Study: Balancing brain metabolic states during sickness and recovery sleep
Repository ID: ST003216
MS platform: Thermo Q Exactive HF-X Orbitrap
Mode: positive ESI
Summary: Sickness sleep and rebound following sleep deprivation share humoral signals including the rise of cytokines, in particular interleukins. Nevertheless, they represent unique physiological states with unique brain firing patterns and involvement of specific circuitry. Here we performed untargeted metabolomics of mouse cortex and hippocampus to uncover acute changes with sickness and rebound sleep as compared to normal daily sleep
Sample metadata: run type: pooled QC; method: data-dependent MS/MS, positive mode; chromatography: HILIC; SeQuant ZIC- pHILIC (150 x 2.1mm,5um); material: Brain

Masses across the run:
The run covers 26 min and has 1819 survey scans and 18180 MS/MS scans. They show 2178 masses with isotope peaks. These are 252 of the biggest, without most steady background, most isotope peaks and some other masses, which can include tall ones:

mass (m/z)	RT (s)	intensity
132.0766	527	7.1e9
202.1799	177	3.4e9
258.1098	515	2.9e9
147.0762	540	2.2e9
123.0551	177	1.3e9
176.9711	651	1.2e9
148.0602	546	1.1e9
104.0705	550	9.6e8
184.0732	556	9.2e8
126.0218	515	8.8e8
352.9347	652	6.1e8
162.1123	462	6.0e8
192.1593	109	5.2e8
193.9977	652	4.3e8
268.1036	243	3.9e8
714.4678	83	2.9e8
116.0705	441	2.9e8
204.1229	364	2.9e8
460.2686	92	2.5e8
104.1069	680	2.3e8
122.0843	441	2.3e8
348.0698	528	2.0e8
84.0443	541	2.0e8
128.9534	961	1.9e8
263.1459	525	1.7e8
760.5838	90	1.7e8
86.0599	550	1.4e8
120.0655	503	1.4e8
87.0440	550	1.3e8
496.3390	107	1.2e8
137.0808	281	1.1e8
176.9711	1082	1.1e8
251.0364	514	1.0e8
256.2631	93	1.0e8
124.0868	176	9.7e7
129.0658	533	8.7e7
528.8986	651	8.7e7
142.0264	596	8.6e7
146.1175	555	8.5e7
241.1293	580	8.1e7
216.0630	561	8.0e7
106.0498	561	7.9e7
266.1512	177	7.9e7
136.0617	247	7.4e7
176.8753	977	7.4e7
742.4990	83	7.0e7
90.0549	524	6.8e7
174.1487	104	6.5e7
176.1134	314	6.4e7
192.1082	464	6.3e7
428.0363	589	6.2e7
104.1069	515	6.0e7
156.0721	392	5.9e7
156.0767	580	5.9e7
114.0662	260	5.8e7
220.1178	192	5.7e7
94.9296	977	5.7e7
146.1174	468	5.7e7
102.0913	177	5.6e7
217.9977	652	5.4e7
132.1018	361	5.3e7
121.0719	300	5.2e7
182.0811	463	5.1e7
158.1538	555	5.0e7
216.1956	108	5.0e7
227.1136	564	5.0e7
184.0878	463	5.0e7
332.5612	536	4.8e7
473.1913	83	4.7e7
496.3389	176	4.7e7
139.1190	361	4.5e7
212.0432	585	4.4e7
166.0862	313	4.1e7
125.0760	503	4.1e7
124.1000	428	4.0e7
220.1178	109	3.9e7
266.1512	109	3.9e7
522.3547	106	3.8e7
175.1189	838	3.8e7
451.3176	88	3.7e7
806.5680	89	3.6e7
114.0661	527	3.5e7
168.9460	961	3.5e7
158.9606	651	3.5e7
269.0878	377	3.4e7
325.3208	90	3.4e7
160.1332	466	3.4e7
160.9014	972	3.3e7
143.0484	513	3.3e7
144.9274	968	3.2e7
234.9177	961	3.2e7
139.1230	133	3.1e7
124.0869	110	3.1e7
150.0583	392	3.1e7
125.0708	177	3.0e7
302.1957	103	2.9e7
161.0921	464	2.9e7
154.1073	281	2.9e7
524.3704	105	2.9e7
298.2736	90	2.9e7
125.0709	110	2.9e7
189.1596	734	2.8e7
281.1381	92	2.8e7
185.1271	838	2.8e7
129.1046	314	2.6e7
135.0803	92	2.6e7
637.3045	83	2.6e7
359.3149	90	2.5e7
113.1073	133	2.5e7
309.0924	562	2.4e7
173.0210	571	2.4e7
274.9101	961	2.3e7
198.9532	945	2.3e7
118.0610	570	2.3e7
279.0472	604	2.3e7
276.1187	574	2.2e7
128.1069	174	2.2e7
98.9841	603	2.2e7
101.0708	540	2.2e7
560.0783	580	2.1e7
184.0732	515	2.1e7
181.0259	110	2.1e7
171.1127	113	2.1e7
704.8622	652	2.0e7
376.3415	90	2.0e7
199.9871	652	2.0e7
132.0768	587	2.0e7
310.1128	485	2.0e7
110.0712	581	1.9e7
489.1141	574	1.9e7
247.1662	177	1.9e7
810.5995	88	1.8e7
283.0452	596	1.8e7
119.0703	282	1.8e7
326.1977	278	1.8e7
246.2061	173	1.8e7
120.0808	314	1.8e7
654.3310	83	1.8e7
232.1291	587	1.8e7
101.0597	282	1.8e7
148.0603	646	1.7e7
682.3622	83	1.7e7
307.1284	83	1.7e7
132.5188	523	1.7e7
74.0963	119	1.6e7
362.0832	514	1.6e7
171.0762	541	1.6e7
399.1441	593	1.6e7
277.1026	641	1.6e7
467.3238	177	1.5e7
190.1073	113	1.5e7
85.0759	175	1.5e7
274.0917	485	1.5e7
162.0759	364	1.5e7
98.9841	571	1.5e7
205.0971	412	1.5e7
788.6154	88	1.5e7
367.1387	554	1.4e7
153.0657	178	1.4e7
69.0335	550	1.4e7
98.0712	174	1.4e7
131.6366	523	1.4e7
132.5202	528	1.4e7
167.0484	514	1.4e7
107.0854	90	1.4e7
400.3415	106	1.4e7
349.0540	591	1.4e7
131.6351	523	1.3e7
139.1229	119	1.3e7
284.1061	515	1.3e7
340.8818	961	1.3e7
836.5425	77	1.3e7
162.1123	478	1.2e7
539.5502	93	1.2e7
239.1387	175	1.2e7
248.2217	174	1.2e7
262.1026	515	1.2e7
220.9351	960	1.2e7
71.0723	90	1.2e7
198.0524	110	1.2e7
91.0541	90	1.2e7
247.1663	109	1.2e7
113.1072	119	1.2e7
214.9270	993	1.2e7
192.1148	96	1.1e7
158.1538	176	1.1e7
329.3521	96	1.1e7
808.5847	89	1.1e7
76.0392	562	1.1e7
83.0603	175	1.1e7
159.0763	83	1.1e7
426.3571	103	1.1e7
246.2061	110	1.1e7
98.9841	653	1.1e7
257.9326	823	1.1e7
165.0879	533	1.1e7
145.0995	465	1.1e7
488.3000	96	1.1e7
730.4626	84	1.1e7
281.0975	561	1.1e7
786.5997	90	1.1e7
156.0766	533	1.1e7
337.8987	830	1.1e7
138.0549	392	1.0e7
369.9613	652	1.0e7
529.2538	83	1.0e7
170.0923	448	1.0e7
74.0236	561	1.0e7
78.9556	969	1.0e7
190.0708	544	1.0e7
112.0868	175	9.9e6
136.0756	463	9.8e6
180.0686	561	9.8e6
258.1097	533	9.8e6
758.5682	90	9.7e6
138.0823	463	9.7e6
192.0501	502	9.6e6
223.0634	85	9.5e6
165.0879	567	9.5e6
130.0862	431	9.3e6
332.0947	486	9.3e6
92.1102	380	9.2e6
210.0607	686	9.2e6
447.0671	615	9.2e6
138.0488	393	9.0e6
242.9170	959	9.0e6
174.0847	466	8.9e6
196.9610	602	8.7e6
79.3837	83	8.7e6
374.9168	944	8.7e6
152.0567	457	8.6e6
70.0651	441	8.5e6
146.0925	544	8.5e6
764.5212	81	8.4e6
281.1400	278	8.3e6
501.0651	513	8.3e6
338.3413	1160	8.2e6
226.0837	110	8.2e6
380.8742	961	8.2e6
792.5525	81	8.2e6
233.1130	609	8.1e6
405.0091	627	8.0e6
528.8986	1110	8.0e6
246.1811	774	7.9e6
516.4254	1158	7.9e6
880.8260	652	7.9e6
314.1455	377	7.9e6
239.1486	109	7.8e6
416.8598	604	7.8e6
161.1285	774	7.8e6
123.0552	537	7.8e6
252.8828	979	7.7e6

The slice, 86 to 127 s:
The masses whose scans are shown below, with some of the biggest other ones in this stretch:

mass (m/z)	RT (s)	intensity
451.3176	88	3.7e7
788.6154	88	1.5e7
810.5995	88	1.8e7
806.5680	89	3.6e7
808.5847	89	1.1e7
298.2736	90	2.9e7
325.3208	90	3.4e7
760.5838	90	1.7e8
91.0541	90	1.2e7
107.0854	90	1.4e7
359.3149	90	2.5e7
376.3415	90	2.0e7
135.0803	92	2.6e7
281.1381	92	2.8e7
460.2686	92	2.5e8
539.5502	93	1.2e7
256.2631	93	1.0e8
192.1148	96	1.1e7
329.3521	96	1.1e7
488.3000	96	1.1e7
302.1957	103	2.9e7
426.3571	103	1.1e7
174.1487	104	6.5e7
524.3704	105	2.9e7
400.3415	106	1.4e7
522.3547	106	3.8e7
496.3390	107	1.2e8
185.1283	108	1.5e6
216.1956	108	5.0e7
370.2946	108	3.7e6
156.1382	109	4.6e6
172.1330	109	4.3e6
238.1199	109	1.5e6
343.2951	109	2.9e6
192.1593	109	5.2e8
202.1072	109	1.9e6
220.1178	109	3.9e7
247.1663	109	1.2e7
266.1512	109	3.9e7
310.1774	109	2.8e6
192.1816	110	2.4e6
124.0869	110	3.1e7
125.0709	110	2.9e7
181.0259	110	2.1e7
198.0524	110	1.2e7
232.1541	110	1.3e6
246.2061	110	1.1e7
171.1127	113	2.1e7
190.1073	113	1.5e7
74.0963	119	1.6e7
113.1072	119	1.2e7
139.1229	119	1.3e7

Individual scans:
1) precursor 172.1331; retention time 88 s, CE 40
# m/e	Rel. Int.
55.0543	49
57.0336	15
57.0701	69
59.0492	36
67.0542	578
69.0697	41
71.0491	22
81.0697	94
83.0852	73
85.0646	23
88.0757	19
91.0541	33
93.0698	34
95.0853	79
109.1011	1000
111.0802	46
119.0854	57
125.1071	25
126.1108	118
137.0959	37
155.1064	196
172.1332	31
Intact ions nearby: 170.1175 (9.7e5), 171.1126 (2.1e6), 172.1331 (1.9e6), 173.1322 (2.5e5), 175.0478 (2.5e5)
Composition C9H18NO2+; not identified further. Confidence 1.00.
Annotated peaks: 172.1332: C9H18NO2+ (precursor) | 155.1064: C9H15O2+ | 119.0854: C9H11+ | 111.0802: C7H11O+ | 109.1011: C8H13+ | 95.0853: C7H11+ | 83.0852: C6H11+ | 81.0697: C6H9+ | 69.0697: C5H9+ | 67.0542: C5H7+ | 57.0701: C4H9+ | 55.0543: C4H7+

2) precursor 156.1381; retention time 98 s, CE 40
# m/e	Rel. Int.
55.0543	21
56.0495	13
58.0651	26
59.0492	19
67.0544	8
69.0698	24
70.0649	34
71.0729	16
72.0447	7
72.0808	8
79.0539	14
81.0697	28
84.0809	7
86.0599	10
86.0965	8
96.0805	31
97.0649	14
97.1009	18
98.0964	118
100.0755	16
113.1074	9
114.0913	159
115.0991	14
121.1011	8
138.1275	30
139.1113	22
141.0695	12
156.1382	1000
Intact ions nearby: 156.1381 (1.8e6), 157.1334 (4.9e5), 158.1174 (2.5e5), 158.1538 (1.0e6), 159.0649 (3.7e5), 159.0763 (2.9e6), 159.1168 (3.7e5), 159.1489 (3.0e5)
Composition C9H18NO+; not identified further. Confidence 0.99.
Annotated peaks: 156.1382: C9H18NO+ (precursor) | 139.1113: C9H15O+ | 138.1275: C9H16N+ | 121.1011: C9H13+ | 114.0913: C6H12NO+ | 100.0755: C5H10NO+ | 98.0964: C6H12N+ | 97.1009: C7H13+ | 97.0649: C6H9O+ | 96.0805: C6H10N+ | 86.0965: C5H12N+ | 86.0599: C4H8NO+ | 84.0809: C5H10N+ | 81.0697: C6H9+ | 79.0539: C6H7+ | 72.0808: C4H10N+ | 72.0447: C3H6NO+ | 70.0649: C4H8N+ | 69.0698: C5H9+ | 67.0544: C5H7+ | 59.0492: C3H7O+ | 58.0651: C3H8N+ | 56.0495: C3H6N+ | 55.0543: C4H7+

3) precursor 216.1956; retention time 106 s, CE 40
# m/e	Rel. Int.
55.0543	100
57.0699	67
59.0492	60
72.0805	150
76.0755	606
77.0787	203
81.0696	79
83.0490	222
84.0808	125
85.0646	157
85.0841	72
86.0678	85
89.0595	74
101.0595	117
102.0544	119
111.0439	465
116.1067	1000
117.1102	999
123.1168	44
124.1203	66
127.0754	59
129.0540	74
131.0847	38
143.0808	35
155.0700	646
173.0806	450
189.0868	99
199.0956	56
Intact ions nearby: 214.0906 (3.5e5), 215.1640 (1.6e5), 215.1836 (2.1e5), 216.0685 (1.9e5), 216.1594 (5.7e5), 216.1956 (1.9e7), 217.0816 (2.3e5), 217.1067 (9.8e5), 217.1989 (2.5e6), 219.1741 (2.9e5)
Likely formula C12H25NO2 ([M+H]+, ion C12H26NO2+).

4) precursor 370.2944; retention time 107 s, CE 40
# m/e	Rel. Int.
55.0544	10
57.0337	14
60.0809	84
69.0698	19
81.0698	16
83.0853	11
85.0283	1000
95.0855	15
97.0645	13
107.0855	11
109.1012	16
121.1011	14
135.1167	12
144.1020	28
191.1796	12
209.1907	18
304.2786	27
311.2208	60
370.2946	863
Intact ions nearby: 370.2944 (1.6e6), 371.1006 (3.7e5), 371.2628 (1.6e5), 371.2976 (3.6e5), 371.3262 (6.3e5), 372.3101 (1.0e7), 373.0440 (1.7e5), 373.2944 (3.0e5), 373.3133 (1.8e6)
CAR 14:1, C21H39NO4, [M+H]+; acylcarnitine by its class-specific fragments.
Annotated peaks: 370.2946: C21H40NO4+ (precursor) | 311.2208: C18H31O4+ | 85.0283: C4H5O2+ | 60.0809: C3H10N+

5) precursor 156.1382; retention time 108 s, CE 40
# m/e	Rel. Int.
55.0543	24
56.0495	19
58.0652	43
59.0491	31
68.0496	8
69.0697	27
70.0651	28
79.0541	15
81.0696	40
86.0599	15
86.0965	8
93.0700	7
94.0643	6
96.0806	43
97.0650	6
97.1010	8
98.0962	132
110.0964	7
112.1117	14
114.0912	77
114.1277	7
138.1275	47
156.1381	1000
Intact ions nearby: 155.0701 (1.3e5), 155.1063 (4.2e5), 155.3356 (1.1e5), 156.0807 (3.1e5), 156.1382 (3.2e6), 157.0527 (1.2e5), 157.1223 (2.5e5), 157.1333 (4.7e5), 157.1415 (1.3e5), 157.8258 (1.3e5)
Composition C9H18NO+; not identified further. May be an in-source fragment. Confidence 0.99.
Annotated peaks: 156.1381: C9H18NO+ (precursor) | 138.1275: C9H16N+ | 114.1277: C7H16N+ | 114.0912: C6H12NO+ | 112.1117: C7H14N+ | 110.0964: C7H12N+ | 98.0962: C6H12N+ | 97.1010: C7H13+ | 97.0650: C6H9O+ | 96.0806: C6H10N+ | 94.0643: C6H8N+ | 93.0700: C7H9+ | 86.0965: C5H12N+ | 86.0599: C4H8NO+ | 81.0696: C6H9+ | 79.0541: C6H7+ | 70.0651: C4H8N+ | 69.0697: C5H9+ | 68.0496: C4H6N+ | 59.0491: C3H7O+ | 58.0652: C3H8N+ | 56.0495: C3H6N+ | 55.0543: C4H7+

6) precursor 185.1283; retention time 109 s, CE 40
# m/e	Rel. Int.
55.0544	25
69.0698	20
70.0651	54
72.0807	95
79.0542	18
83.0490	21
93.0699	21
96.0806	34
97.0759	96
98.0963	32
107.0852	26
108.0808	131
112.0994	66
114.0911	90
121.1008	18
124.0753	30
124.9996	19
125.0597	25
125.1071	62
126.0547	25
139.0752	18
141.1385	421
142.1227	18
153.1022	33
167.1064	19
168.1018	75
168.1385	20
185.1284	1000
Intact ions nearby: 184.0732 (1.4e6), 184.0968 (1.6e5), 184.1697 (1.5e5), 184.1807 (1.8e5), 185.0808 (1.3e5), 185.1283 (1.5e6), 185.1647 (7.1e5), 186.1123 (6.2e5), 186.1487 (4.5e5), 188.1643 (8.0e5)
Composition C9H17N2O2+; not identified further. Confidence 0.95.
Annotated peaks: 185.1284: C9H17N2O2+ (precursor) | 168.1018: C9H14NO2+ | 153.1022: C8H13N2O+ | 142.1227: C8H16NO+ | 141.1385: C8H17N2+ | 139.0752: C8H11O2+ | 126.0547: C6H8NO2+ | 125.1071: C7H13N2+ | 125.0597: C7H9O2+ | 124.0753: C7H10NO+ | 114.0911: C6H12NO+ | 108.0808: C7H10N+ | 107.0852: C8H11+ | 98.0963: C6H12N+ | 97.0759: C5H9N2+ | 96.0806: C6H10N+ | 93.0699: C7H9+ | 83.0490: C5H7O+ | 79.0542: C6H7+ | 72.0807: C4H10N+ | 70.0651: C4H8N+ | 69.0698: C5H9+ | 55.0544: C4H7+

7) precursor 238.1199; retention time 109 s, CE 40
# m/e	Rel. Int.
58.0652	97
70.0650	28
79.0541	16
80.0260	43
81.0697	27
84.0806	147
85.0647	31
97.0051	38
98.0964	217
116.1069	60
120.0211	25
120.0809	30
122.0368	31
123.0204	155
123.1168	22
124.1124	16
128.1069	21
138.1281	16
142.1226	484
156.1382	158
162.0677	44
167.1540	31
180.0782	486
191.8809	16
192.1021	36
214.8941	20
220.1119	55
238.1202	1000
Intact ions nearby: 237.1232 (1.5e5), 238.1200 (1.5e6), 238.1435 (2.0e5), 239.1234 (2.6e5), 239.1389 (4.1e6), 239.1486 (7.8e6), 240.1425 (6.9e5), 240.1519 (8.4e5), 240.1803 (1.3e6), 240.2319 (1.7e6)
Formula candidates: C9H21NO4P+ 0.89. If C9H21NO4P+: fragment formulas: 180.0782 C6H15NO3P+, 156.1382 C9H18NO+, 142.1226 C8H16NO+, 128.1069 C7H14NO+, 123.1168 C9H15+, 123.0204 C3H8O3P+, 120.0809 C8H10N+, 116.1069 C6H14NO+, 98.0964 C6H12N+, 97.0051 CH6O3P+, 85.0647 C5H9O+, 84.0806 C5H10N+, 81.0697 C6H9+, 70.0650 C4H8N+, 58.0652 C3H8N+.

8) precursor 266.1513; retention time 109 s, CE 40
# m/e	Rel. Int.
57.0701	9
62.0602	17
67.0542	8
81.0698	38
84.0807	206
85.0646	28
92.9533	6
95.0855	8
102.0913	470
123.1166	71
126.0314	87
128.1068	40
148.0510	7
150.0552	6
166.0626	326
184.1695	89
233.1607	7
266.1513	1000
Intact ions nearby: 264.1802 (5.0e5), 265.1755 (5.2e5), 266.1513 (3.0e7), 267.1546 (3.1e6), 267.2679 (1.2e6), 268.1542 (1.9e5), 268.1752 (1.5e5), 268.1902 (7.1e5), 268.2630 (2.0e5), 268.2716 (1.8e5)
Composition C13H25KNO2+; not identified further. This ion alone may not settle the call. Confidence 0.95.
Annotated peaks: 266.1513: C13H25KNO2+ (precursor) | 184.1695: C11H22NO+ | 166.0626: C7H13KNO+ | 128.1068: C7H14NO+ | 126.0314: C4H9KNO+ | 123.1166: C9H15+ | 102.0913: C5H12NO+ | 85.0646: C5H9O+ | 84.0807: C5H10N+ | 81.0698: C6H9+

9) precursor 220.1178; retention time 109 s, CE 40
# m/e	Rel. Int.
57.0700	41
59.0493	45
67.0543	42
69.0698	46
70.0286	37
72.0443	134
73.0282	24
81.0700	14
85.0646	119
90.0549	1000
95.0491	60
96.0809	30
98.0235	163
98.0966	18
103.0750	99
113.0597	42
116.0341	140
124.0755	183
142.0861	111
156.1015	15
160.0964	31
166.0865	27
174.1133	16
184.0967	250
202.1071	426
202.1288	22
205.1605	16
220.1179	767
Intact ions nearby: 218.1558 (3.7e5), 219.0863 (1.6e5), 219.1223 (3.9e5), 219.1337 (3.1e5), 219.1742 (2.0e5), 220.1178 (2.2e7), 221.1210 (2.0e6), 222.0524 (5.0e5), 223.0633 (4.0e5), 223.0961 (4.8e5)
Likely formula C9H17NO5 ([M+H]+, ion C9H18NO5+). Confidence 1.00.
Annotated peaks: 220.1179: C9H18NO5+ (precursor) | 202.1071: C9H16NO4+ | 184.0967: C9H14NO3+ | 142.0861: C7H12NO2+ | 124.0755: C7H10NO+ | 116.0341: C4H6NO3+ | 113.0597: C6H9O2+ | 103.0750: C5H11O2+ | 98.0235: C4H4NO2+ | 95.0491: C6H7O+ | 90.0549: C3H8NO2+ | 85.0646: C5H9O+ | 72.0443: C3H6NO+ | 69.0698: C5H9+ | 67.0543: C5H7+ | 59.0493: C3H7O+ | 57.0700: C4H9+
Ranked candidates for C9H17NO5 [M+H]+: 0.43 pantothenic acid, CC(C)(CO)C(O)C(=O)NCCC(=O)O | 0.57 other

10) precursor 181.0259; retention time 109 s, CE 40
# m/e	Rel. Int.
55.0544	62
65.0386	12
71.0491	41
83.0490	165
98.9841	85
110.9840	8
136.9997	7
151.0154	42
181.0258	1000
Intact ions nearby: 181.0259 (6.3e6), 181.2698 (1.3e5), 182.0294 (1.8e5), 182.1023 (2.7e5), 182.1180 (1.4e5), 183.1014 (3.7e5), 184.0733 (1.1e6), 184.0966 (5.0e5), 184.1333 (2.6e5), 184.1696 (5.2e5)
Composition C5H10O5P+; not identified further. Confidence 0.96.
Annotated peaks: 181.0258: C5H10O5P+ (precursor) | 151.0154: C4H8O4P+ | 110.9840: CH4O4P+ | 98.9841: H4O4P+ | 83.0490: C5H7O+ | 71.0491: C4H7O+ | 65.0386: C5H5+ | 55.0544: C4H7+

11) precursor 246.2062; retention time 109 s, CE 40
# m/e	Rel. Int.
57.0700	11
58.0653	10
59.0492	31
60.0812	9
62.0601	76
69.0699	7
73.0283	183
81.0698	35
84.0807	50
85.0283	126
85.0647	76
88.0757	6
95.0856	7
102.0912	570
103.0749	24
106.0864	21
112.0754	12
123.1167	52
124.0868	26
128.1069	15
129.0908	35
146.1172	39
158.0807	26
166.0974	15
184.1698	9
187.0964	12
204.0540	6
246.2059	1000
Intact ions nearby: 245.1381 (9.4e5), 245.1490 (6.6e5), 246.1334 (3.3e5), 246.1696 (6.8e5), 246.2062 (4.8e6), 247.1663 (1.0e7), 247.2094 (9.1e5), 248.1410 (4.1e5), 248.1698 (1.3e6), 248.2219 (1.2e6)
Likely CC1(C)CC(OCCO)CC(C)(C)N1CCO (C13H27NO3, [M+H]+). Confidence 0.71.
Annotated peaks: 246.2059: C13H28NO3+ (precursor) | 146.1172: C7H16NO2+ | 129.0908: C7H13O2+ | 123.1167: C9H15+ | 103.0749: C5H11O2+ | 102.0912: C5H12NO+ | 85.0647: C5H9O+ | 85.0283: C4H5O2+ | 84.0807: C5H10N+ tetrahydropyridinium (piperidine type) | 81.0698: C6H9+ | 73.0283: C3H5O2+ | 62.0601: C2H8NO+ | 59.0492: C3H7O+
Ranked candidates for C13H27NO3 [M+H]+: 0.71 CC1(C)CC(OCCO)CC(C)(C)N1CCO | 0.03 1,3-bis(2-hydroxyethyl)-2,2,6,6-tetramethylpiperidin-4-ol, CC1(C)CC(O)C(CCO)C(C)(C)N1CCO | 0.26 other

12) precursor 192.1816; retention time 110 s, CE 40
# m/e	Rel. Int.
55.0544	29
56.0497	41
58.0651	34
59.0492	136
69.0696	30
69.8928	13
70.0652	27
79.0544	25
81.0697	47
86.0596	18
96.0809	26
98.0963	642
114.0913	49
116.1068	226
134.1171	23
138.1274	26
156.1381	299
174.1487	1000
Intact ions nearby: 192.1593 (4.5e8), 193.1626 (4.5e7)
Unassigned. The spectrum may be mixed.

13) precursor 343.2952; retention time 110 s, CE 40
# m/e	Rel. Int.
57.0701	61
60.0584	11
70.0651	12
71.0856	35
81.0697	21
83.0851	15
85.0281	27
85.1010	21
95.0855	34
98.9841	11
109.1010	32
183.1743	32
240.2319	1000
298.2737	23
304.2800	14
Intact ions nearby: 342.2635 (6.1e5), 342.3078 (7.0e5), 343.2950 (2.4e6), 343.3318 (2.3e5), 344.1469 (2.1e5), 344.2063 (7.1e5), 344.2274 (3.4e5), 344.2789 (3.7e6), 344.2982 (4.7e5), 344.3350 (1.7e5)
Neutral formula C19H38N2O3 ([M+H]+); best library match Lauramidopropyl betaine, SMILES C(C)CCCCCCCCCC(=O)NCCC[N+](C)(C)CC(=O)[O-]. The spectrum does not place double bonds or branches. Compound class: Carboxylic acids and derivatives.
Annotated peaks: 240.2319: C15H30NO+ | 183.1743: C12H23O+ | 109.1010: C8H13+ | 95.0855: C7H11+ | 85.1010: C6H13+ | 83.0851: C6H11+ | 81.0697: C6H9+ | 71.0856: C5H11+ | 57.0701: C4H9+

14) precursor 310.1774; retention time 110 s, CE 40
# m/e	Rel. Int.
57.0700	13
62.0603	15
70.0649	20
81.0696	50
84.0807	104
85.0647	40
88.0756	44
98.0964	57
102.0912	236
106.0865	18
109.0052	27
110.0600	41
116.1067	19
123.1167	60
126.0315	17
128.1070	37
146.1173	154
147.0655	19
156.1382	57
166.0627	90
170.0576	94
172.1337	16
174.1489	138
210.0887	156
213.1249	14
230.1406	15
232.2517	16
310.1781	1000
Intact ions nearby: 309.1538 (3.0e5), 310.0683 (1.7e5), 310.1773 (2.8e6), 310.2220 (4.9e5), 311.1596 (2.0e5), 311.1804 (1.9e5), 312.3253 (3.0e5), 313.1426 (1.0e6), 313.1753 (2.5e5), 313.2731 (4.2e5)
Formula candidates: C13H29NO5P+ 0.83. If C13H29NO5P+: assigned ions: 213.1249 C8H22O4P+, 210.0887 C7H17NO4P+, 174.1489 C9H20NO2+, 172.1337 C9H18NO2+, 170.0576 C4H13NO4P+, 166.0627 C5H13NO3P+, 156.1382 C9H18NO+, 146.1173 C7H16NO2+, 128.1070 C7H14NO+, 126.0315 C2H9NO3P+, 123.1167 C9H15+, 116.1067 C6H14NO+, 110.0600 C6H8NO+, 109.0052 C2H6O3P+, 106.0865 C4H12NO2+, 102.0912 C5H12NO+, 98.0964 C6H12N+, 88.0756 C4H10NO+, 85.0647 C5H9O+, 84.0807 C5H10N+, 81.0696 C6H9+, 70.0649 C4H8N+, 62.0603 C2H8NO+, 57.0700 C4H9+.

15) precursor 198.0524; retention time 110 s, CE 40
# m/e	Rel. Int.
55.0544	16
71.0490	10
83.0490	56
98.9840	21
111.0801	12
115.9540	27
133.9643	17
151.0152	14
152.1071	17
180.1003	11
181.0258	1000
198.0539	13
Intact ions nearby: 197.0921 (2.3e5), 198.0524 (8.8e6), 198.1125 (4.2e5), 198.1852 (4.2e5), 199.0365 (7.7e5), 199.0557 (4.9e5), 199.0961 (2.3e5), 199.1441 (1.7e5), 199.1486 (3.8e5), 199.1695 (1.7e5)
Composition C5H13NO5P+; not identified further. Confidence 0.99.
Annotated peaks: 198.0539: C5H13NO5P+ (precursor) | 181.0258: C5H10O5P+ | 83.0490: C5H7O+
Ranked candidates for C5H9O5P [M+NH4]+: 0.22 O=P12OCC(CO)(CO1)CO2 | 0.78 other

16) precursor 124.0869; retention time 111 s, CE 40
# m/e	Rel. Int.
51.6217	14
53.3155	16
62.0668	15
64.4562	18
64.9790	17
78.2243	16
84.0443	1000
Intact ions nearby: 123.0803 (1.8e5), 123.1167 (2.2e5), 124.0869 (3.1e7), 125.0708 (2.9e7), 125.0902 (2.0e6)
Tentative composition C6H10N3+. Much of the strong signal is not assigned to this ion.

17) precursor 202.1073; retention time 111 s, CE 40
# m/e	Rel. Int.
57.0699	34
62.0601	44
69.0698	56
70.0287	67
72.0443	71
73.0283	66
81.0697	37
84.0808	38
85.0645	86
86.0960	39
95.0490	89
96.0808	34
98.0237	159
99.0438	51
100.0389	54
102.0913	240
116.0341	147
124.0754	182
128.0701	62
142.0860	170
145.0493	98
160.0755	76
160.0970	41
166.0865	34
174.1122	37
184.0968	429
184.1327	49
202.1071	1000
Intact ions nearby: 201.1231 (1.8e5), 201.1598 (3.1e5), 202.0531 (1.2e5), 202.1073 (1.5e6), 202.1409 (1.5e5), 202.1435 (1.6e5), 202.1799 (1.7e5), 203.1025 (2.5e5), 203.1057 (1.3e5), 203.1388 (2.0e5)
Elutes with scan 9, and together they fit one molecule, C9H17NO5, as [M+H]+ there and [M+H-H2O]+ here. The ion is then C9H16NO4+.
Annotated peaks: 202.1071: C9H16NO4+ (precursor) | 184.0968: C9H14NO3+ | 174.1122: C8H16NO3+ | 166.0865: C9H12NO2+ | 160.0970: C7H14NO3+ | 145.0493: C6H9O4+ | 142.0860: C7H12NO2+ | 128.0701: C6H10NO2+ | 124.0754: C7H10NO+ | 116.0341: C4H6NO3+ | 102.0913: C5H12NO+ | 100.0389: C4H6NO2+ | 99.0438: C5H7O2+ | 98.0237: C4H4NO2+ | 96.0808: C6H10N+ | 95.0490: C6H7O+ | 86.0960: C5H12N+ | 85.0645: C5H9O+ | 84.0808: C5H10N+ | 81.0697: C6H9+ | 73.0283: C3H5O2+ | 72.0443: C3H6NO+ | 70.0287: C3H4NO+ | 69.0698: C5H9+ | 62.0601: C2H8NO+ | 57.0699: C4H9+

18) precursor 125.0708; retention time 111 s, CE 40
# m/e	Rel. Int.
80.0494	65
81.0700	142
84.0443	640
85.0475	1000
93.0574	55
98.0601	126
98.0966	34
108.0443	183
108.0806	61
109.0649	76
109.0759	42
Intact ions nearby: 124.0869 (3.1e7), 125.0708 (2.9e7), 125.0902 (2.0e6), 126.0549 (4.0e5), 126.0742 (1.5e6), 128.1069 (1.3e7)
Composition C6H9N2O+; not identified further.

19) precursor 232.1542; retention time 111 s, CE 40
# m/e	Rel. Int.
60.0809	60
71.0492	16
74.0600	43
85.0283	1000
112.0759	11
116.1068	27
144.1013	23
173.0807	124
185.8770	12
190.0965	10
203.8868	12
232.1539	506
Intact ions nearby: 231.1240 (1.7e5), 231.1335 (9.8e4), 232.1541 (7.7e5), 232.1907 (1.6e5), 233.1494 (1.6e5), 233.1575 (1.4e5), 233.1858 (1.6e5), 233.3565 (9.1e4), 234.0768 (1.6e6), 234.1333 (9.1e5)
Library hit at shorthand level: CAR 4:0 | C11H22NO4 | [M]+. Belongs to acylcarnitine.
Annotated peaks: 232.1539: C11H22NO4+ (precursor) | 173.0807: C8H13O4+ | 144.1013: C7H14NO2+ | 85.0283: C4H5O2+ | 71.0492: C4H7O+ | 60.0809: C3H10N+

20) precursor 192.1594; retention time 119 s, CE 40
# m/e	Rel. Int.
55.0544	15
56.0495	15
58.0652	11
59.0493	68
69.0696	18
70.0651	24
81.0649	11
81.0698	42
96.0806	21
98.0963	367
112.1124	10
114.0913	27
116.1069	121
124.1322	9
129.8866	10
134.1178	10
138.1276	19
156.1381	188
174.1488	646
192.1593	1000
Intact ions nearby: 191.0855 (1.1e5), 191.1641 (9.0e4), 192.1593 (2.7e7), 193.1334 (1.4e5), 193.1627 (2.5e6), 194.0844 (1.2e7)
C9H21NO3, seen as [M+H]+. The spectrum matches Triisopropanolamine, CC(O)CN(CC(C)O)CC(C)O (MSI level 2).
Annotated peaks: 192.1593: C9H22NO3+ (precursor) | 174.1488: C9H20NO2+ | 156.1381: C9H18NO+ | 138.1276: C9H16N+ | 116.1069: C6H14NO+ | 114.0913: C6H12NO+ | 98.0963: C6H12N+ | 96.0806: C6H10N+ | 81.0698: C6H9+ | 59.0493: C3H7O+

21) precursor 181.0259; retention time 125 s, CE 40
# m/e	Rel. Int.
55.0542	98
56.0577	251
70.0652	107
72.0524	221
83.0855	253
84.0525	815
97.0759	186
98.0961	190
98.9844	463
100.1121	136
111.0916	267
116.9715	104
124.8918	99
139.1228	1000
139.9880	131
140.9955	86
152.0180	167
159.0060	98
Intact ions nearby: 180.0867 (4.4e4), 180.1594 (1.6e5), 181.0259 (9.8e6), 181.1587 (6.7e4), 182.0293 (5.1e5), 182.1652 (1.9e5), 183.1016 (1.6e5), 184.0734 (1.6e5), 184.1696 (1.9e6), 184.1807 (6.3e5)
This mass peaks at the same time as that of scan 15, which has this ion among its fragments, so it may be a piece broken off in the ion source. From this scan alone: By mass alone: 55.0542 C4H7+.

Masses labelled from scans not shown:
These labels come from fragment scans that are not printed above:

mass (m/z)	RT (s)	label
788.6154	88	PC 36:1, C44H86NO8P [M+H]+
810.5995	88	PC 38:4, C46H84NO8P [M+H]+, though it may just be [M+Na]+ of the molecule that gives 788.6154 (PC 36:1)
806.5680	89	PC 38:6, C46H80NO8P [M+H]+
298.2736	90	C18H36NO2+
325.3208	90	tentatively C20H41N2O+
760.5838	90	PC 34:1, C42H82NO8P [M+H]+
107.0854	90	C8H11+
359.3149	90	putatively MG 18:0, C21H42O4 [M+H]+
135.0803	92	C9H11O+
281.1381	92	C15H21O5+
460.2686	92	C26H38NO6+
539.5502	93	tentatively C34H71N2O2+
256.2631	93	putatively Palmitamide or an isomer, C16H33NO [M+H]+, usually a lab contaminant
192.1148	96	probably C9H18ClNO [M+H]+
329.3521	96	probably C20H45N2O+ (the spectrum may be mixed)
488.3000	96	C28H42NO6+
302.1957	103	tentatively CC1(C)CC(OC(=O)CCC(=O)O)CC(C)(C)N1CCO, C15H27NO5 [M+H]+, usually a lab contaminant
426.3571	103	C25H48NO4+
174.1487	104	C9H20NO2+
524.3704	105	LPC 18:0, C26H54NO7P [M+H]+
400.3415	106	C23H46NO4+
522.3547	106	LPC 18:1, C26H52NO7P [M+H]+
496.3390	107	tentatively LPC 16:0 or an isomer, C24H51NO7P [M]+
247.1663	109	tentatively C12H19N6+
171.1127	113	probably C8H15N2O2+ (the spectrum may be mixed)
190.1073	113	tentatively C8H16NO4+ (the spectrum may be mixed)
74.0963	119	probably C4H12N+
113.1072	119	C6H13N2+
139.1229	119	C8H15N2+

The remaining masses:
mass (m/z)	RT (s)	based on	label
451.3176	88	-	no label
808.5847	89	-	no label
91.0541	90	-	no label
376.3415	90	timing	probably [M+NH4]+ of the molecule that gives 359.3149 (putatively MG 18:0)
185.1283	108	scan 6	C9H17N2O2+
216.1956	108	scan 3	probably C12H25NO2 [M+H]+
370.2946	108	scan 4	CAR 14:1, C21H39NO4 [M+H]+
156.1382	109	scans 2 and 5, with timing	probably [M+H-2H2O]+ of the molecule that gives 192.1593 (putatively Triisopropanolamine), usually a lab contaminant
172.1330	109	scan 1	C9H18NO2+
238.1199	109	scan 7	no label
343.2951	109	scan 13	putatively Lauramidopropyl betaine or an isomer, C19H38N2O3 [M+H]+, usually a lab contaminant
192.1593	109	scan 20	putatively Triisopropanolamine, C9H21NO3 [M+H]+, usually a lab contaminant
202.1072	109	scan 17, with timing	probably [M+H-H2O]+ of the molecule that gives 220.1178 (C9H17NO5)
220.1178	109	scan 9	probably C9H17NO5 [M+H]+
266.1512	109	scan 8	probably C13H25KNO2+
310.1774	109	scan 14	no label
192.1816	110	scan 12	no label
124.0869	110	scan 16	tentatively C6H10N3+ (the spectrum may be mixed)
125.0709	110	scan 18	probably C6H9N2O+
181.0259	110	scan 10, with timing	C5H10O5P+, probably an in-source fragment of the molecule that gives 198.0524 (C5H13NO5P+)
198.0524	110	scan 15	C5H13NO5P+
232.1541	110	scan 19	putatively CAR 4:0, C11H22NO4 [M]+
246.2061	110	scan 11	likely CC1(C)CC(OCCO)CC(C)(C)N1CCO, C13H27NO3 [M+H]+, usually a lab contaminant

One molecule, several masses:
- At 90 s, 2 masses probably come from one molecule, putatively MG 18:0 (C21H42O4): 359.3149 [M+H]+ and 376.3415 [M+NH4]+.
- At 109 s, 2 masses probably come from one molecule, putatively Triisopropanolamine (C9H21NO3), usually a lab contaminant: 192.1593 [M+H]+ and 156.1382 [M+H-2H2O]+.
- At 109 s, 2 masses probably come from one molecule, C9H17NO5: 220.1178 [M+H]+ and 202.1072 [M+H-H2O]+.